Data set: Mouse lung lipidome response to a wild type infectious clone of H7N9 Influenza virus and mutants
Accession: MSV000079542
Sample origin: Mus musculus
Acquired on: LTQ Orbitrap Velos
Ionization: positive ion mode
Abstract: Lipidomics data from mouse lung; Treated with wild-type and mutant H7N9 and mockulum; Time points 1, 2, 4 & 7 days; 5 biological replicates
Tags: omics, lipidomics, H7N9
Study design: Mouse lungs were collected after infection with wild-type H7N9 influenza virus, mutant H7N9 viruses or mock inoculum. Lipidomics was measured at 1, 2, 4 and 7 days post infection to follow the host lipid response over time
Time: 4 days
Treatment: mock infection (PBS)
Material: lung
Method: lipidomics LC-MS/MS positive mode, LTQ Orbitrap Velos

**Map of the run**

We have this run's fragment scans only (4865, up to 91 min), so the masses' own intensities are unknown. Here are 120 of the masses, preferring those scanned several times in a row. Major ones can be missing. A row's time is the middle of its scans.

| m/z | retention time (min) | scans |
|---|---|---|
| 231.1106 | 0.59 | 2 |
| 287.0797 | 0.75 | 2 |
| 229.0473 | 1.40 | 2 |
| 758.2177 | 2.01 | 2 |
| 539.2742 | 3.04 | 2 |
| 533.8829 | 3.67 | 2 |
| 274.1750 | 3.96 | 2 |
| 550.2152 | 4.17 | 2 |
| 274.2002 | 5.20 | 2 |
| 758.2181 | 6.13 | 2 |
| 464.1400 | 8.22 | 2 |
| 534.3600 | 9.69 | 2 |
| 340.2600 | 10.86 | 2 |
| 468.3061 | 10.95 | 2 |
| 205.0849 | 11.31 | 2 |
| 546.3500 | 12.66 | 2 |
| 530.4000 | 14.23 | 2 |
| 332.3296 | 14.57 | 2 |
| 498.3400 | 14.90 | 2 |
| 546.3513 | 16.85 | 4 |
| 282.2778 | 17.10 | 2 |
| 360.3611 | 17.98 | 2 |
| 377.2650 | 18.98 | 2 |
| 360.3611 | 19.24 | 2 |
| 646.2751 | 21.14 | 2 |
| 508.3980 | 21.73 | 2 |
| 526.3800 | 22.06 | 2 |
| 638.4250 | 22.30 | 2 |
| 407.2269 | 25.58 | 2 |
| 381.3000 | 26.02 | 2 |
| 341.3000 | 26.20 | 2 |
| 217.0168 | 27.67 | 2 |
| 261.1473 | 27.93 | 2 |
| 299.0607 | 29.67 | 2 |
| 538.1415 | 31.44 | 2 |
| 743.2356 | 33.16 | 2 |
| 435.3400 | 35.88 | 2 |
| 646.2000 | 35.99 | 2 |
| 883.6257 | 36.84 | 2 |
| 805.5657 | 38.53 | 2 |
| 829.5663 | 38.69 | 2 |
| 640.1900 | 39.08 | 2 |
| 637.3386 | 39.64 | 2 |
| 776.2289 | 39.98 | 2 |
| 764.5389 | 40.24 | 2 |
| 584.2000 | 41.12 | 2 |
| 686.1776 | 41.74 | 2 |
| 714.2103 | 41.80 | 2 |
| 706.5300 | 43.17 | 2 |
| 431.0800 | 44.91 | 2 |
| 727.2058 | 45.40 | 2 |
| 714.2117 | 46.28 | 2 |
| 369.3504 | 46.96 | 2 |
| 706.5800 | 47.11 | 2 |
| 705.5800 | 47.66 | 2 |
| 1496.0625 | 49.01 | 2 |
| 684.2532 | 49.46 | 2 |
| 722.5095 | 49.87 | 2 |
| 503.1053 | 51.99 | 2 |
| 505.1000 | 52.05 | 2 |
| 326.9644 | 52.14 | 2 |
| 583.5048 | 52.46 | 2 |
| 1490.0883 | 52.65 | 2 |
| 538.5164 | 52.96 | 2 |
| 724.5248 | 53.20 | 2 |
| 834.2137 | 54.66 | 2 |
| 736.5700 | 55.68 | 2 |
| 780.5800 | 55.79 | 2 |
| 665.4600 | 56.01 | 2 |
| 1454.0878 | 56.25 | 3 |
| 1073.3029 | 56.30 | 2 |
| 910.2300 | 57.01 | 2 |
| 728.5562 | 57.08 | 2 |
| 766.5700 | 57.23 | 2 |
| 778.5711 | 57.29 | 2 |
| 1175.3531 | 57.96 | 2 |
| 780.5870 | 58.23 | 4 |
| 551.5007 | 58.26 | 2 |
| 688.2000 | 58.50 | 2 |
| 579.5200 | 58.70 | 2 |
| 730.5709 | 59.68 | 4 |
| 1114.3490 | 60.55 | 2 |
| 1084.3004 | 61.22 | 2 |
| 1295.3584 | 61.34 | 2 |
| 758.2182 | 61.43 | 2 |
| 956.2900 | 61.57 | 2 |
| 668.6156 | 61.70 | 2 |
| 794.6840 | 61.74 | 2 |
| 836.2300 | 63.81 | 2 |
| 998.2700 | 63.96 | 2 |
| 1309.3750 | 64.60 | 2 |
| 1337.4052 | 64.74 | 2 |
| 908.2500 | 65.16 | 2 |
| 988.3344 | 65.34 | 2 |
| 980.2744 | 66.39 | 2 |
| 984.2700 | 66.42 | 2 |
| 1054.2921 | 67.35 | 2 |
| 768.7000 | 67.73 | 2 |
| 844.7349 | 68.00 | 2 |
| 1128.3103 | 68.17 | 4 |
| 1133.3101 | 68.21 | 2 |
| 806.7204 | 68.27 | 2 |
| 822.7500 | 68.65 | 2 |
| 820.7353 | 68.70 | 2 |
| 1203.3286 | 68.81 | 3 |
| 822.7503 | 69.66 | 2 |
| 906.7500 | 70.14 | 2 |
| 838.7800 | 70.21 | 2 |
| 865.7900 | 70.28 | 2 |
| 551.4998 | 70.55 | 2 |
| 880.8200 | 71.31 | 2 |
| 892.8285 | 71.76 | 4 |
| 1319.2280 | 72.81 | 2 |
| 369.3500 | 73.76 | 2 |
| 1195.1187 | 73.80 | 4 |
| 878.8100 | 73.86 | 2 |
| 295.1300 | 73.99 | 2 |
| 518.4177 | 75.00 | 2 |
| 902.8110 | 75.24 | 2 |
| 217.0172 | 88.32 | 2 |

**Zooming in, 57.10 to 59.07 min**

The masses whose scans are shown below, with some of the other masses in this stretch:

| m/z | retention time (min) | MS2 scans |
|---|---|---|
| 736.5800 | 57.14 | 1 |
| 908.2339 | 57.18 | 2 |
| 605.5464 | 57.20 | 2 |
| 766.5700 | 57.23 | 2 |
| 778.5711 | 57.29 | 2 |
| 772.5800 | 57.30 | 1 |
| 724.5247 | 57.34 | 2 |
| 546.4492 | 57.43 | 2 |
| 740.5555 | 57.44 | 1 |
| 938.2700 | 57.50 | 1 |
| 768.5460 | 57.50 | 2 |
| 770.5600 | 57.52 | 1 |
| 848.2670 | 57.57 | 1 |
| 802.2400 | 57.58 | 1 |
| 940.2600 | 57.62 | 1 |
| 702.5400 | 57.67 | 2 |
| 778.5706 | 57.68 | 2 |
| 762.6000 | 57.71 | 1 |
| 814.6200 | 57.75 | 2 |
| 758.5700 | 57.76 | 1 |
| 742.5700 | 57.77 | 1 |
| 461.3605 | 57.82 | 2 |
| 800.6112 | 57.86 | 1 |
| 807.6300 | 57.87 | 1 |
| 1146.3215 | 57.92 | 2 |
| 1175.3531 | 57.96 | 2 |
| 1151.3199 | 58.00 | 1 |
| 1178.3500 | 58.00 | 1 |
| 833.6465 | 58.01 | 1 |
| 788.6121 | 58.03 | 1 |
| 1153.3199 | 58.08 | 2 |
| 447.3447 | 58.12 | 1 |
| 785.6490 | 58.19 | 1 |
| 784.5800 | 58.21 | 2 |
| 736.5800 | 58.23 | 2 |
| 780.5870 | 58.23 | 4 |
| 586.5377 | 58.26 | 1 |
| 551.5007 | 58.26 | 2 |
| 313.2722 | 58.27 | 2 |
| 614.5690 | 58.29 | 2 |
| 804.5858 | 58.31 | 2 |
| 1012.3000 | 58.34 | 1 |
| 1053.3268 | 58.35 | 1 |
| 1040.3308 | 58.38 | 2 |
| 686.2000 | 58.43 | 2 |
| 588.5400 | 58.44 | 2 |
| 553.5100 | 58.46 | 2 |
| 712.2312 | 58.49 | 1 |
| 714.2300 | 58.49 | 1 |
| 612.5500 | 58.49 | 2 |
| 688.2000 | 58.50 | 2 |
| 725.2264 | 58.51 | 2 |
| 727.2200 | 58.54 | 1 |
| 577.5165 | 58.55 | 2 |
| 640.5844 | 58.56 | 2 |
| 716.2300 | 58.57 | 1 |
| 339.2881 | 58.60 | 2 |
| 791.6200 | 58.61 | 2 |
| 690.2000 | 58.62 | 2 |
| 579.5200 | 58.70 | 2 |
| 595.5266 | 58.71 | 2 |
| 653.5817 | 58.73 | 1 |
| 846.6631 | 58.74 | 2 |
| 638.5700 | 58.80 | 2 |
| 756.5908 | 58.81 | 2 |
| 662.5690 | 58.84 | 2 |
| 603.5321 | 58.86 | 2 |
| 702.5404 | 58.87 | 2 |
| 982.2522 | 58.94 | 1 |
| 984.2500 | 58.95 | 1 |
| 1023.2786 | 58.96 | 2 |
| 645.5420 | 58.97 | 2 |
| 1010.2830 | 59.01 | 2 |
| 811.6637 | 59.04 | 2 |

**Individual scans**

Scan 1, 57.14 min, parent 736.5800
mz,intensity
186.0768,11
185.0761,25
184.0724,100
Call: A weak lead: PC O-32:0;O, C40H82NO8P, [M+H]+. Estimated probability 0.83.
Peaks:
184.0724 = C5H15NO4P+

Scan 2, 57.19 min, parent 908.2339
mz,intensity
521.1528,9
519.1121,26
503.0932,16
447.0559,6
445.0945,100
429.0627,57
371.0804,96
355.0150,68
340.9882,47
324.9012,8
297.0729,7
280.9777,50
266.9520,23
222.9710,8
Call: Reads as siloxane background ion. A better scan would help confirm this. Estimated probability 0.93.

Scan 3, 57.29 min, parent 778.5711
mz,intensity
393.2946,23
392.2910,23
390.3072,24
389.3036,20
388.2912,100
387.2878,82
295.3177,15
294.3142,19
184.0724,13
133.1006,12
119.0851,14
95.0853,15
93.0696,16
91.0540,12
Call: Ion formula C45H81NO7P+; adduct and structure open. Estimated probability 0.97.
Peaks:
91.0540 = C7H7+
93.0696 = C7H9+
95.0853 = C7H11+
119.0851 = C9H11+
133.1006 = C10H13+
184.0724 = C5H15NO4P+
294.3142 = C20H40N+
387.2878 = C25H39O3+
389.3036 = C25H41O3+
392.2910 = C20H43NO4P+

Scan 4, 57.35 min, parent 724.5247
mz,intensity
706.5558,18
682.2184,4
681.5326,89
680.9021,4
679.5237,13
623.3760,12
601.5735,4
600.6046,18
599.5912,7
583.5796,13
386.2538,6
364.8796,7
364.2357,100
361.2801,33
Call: Best ion formula, uncertain: C41H75NO7P+. Some main peaks are unassigned, so the spectrum may be mixed.

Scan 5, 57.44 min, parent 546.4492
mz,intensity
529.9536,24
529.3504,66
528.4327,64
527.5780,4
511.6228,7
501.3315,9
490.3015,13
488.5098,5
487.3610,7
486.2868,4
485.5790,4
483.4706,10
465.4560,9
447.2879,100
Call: Ion formula C34H60NO4+; adduct and structure open. A better scan would help confirm this. Some main peaks are unassigned, so the spectrum may be mixed.

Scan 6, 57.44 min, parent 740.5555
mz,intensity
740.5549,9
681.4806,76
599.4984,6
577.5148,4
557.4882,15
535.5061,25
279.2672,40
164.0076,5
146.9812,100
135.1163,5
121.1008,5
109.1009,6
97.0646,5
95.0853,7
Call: A weak lead: PC O-32:1, C40H80NO7P, [M+Na]+. Estimated probability 0.52.
Peaks:
95.0853 = C7H11+
97.0646 = C6H9O+
109.1009 = C8H13+
121.1008 = C9H13+
135.1163 = C10H15+
146.9812 = C2H5NaO4P+
164.0076 = C2H8NNaO4P+
279.2672 = C19H35O+
557.4882 = C35H66NaO3+ (C5H14NO4P lost)
681.4806 = C37H71NaO7P+ (C3H9N lost)
740.5549 = precursor

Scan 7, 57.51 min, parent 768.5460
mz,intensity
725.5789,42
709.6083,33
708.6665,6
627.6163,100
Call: Ion formula C41H80NNaO8P+; adduct and structure open. A better scan would help confirm this. Some main peaks are unassigned, so the spectrum may be mixed.

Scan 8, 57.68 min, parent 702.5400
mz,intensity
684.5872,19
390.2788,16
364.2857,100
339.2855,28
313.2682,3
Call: Best ion formula, uncertain: C39H77NO7P+. A better scan would help confirm this.

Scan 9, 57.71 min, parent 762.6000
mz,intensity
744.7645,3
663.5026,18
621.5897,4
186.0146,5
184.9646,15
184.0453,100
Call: Best ion formula, uncertain: C42H85NO8P+. A better scan would help confirm this.

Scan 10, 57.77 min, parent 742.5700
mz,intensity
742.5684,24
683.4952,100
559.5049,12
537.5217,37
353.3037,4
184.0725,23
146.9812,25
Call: Best ion formula, uncertain: C40H82NNaO7P+. Estimated probability 0.71.
Peaks:
146.9812 = C2H5NaO4P+
537.5217 = C35H69O3+
683.4952 = C37H73NaO7P+ (C3H9N lost)
742.5684 = precursor

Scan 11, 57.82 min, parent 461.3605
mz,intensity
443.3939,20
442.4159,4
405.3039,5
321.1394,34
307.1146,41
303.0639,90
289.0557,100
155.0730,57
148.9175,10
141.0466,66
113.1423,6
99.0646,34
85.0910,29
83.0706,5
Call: Ion formula C29H49O4+; adduct and structure open. A better scan would help confirm this. Some main peaks are unassigned, so the spectrum may be mixed.

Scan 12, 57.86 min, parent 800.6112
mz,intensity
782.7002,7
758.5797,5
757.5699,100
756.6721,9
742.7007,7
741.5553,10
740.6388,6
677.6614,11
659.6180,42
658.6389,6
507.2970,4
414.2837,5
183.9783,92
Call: Probably PE 40:2, C45H86NO8P, as [M+H]+. A better scan would help confirm this. Estimated probability 0.70.
Peaks:
757.5699 = C43H82O8P+ (C2H5N lost)

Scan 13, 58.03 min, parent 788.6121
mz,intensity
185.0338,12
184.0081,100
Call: Best ion formula, uncertain: C44H87NO8P+.

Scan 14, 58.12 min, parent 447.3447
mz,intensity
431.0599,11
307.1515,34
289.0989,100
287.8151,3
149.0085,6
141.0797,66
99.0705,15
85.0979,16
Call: Best ion formula, uncertain: C28H47O4+. A better scan would help confirm this. Some main peaks are unassigned, so the spectrum may be mixed.

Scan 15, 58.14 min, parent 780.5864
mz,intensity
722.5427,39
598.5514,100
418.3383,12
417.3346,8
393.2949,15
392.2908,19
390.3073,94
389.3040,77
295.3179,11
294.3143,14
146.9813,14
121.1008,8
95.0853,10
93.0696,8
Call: Ion formula C45H83NO7P+; adduct and structure open.

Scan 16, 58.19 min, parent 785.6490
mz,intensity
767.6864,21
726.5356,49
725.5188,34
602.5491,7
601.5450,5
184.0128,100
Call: Probably SM 40:2;O2, C45H89N2O6P, as [M+H]+. Some main peaks are unassigned, so the spectrum may be mixed.

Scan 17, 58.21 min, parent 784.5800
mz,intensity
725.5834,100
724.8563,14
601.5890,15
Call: Best ion formula, uncertain: C44H83NO8P+. A better scan would help confirm this. Estimated probability 0.70.
Peaks:
601.5890 = C41H77O2+ (C3H6NO6P lost)
725.5834 = C43H82O6P+ (CHNO2 lost)

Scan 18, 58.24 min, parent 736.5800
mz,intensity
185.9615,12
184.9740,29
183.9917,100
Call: Best ion formula, uncertain: C40H83NO8P+. Estimated probability 0.82. Likely class: Glycerophospholipids. A better scan would help confirm this.
Peaks:
183.9917 = C7H5O4P+•

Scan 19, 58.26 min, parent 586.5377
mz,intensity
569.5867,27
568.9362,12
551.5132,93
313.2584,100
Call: Best ion formula, uncertain: C35H72NO5+. A better scan would help confirm this. Some main peaks are unassigned, so the spectrum may be mixed.

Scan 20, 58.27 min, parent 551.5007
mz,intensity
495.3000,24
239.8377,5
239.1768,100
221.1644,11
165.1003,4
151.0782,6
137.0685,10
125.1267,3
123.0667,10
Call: Ion formula C35H67O4+; adduct and structure open. A better scan would help confirm this.

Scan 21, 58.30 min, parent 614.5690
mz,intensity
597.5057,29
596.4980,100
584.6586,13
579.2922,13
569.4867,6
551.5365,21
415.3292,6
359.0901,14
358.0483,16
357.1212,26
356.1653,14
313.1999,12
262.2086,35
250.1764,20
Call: Best ion formula, uncertain: C37H76NO5+. Some main peaks are unassigned, so the spectrum may be mixed.

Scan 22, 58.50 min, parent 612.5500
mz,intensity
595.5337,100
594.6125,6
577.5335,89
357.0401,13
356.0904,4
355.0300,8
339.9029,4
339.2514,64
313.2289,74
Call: Ion formula C37H74NO5+; adduct and structure open. A better scan would help confirm this. Some main peaks are unassigned, so the spectrum may be mixed.

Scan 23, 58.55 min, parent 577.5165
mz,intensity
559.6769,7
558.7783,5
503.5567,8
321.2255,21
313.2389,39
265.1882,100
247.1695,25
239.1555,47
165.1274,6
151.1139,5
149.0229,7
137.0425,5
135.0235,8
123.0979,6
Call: Ion formula C37H69O4+; adduct and structure open. A better scan would help confirm this.

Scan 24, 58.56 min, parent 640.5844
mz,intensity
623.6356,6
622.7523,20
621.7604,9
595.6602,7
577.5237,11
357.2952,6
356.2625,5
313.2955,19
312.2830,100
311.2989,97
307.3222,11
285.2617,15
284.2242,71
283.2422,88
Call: Best ion formula, uncertain: C39H78NO5+.

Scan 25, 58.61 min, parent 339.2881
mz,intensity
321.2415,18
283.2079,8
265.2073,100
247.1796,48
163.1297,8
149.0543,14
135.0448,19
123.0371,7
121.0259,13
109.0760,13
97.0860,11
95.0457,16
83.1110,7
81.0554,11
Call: Ion formula C21H39O3+; adduct and structure open. A better scan would help confirm this. Some main peaks are unassigned, so the spectrum may be mixed.

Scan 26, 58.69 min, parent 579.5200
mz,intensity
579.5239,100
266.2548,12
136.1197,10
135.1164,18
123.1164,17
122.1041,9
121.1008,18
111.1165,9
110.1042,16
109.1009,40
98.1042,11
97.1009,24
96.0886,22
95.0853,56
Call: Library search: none. No confident formula. Low-mass fragments fit 135.1164 C10H15+, 123.1164 C9H15+, 121.1008 C9H13+, 111.1165 C8H15+, 109.1009 C8H13+, 97.1009 C7H13+, 95.0853 C7H11+.

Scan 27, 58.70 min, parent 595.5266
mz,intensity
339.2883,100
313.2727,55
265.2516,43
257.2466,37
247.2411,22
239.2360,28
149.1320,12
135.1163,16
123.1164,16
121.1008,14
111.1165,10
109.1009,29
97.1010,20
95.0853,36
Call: C37H71O5+; most likely C37H70O5 as [M+H]+. No structure assigned. Estimated probability 1.00. Likely class: Glycerolipids.
Peaks:
95.0853 = C7H11+
97.1010 = C7H13+
109.1009 = C8H13+
111.1165 = C8H15+
121.1008 = C9H13+
123.1164 = C9H15+
135.1163 = C10H15+
149.1320 = C11H17+
239.2360 = C16H31O+
247.2411 = C18H31+
257.2466 = C16H33O2+
265.2516 = C18H33O+
313.2727 = C19H37O3+
339.2883 = C21H39O3+

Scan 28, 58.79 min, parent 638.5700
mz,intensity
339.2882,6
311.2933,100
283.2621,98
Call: C39H76NO5+; most likely C39H72O5 as [M+NH4]+. No structure assigned. Estimated probability 0.99.
Peaks:
283.2621 = C18H35O2+
311.2933 = C20H39O2+
339.2882 = C21H39O3+

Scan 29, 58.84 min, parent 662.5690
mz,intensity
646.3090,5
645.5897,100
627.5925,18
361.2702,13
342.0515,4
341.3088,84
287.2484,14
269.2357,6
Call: Best ion formula, uncertain: C41H76NO5+. Some main peaks are unassigned, so the spectrum may be mixed.

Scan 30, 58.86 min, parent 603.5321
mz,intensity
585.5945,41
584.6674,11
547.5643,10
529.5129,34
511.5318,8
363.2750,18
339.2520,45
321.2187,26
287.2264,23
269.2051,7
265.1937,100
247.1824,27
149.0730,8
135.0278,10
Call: Best ion formula, uncertain: C39H71O4+.

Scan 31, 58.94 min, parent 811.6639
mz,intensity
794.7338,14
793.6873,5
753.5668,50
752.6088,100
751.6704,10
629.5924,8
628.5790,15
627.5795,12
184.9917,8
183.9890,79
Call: Best ion formula, uncertain: C47H92N2O6P+. Another ion of the same compound would help confirm this.

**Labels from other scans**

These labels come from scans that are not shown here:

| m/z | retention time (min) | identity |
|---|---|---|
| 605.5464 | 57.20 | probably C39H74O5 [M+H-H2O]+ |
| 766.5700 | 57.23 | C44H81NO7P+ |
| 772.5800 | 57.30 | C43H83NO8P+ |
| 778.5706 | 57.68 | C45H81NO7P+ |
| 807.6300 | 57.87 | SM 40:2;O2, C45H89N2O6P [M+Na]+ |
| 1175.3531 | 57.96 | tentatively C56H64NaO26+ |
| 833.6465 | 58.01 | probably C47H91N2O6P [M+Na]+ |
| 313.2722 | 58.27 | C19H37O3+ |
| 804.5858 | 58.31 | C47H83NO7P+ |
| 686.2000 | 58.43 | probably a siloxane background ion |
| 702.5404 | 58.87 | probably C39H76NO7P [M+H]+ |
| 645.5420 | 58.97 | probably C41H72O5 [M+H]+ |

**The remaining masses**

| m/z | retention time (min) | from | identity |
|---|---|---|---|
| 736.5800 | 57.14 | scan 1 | tentatively PC O-32:0;O, C40H82NO8P [M+H]+ |
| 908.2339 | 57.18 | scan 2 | probably a siloxane background ion |
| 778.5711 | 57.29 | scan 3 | C45H81NO7P+ |
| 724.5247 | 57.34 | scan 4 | tentatively C41H75NO7P+ (the spectrum may be mixed) |
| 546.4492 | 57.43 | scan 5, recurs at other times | probably C34H60NO4+ (the spectrum may be mixed) (perhaps background, or a peak's tail) |
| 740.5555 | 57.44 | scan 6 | tentatively PC O-32:1, C40H80NO7P [M+Na]+ |
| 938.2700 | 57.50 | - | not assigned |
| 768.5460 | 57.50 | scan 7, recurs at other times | probably C41H80NNaO8P+ (the spectrum may be mixed) (perhaps background, or a peak's tail) |
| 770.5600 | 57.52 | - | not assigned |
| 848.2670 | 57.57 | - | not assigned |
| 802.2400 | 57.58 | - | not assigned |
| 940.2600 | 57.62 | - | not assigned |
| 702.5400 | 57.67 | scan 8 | tentatively C39H77NO7P+ |
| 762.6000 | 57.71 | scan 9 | tentatively C42H85NO8P+ |
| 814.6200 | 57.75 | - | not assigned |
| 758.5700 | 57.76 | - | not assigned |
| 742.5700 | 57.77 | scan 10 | tentatively C40H82NNaO7P+ |
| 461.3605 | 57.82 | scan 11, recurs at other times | probably C29H49O4+ (the spectrum may be mixed) (perhaps background, or a peak's tail) |
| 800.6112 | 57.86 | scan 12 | likely PE 40:2, C45H86NO8P [M+H]+ |
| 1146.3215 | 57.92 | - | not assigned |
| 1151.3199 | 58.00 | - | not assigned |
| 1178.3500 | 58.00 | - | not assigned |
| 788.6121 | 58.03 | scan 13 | tentatively C44H87NO8P+ |
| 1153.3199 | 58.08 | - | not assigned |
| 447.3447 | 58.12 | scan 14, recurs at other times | tentatively C28H47O4+ (the spectrum may be mixed) (perhaps background, or a peak's tail) |
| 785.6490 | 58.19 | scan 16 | likely SM 40:2;O2, C45H89N2O6P [M+H]+ (the spectrum may be mixed) |
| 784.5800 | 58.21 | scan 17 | tentatively C44H83NO8P+ |
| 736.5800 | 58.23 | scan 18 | tentatively C40H83NO8P+ |
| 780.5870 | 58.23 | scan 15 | probably C45H83NO7P+ |
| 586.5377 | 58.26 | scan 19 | tentatively C35H72NO5+ (the spectrum may be mixed) |
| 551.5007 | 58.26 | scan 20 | probably C35H67O4+ |
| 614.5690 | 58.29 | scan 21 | tentatively C37H76NO5+ (the spectrum may be mixed) |
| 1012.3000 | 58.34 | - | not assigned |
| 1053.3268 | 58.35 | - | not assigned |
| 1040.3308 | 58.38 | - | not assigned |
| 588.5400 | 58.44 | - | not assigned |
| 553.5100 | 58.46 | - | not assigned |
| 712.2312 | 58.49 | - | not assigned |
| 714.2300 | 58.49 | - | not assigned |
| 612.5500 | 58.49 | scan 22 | probably C37H74NO5+ (the spectrum may be mixed) |
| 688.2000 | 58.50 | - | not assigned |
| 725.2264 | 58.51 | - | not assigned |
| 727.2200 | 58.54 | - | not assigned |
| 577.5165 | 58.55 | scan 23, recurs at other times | probably C37H69O4+ (perhaps background, or a peak's tail) |
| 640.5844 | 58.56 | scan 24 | tentatively C39H78NO5+ |
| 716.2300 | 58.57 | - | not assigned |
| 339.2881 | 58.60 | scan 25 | probably C21H39O3+ (the spectrum may be mixed) |
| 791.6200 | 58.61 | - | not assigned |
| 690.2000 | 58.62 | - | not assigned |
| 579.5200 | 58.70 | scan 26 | not assigned |
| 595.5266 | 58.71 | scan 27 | probably C37H70O5 [M+H]+ |
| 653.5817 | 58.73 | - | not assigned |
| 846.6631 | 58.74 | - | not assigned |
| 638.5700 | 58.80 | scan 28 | probably C39H72O5 [M+NH4]+ |
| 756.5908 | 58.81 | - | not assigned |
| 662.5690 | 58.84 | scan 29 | tentatively C41H76NO5+ (the spectrum may be mixed) |
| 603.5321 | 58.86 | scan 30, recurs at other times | tentatively C39H71O4+ (perhaps background, or a peak's tail) |
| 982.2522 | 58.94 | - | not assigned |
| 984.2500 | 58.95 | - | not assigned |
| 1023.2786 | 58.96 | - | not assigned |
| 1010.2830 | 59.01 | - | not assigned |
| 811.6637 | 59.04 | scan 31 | tentatively C47H92N2O6P+ |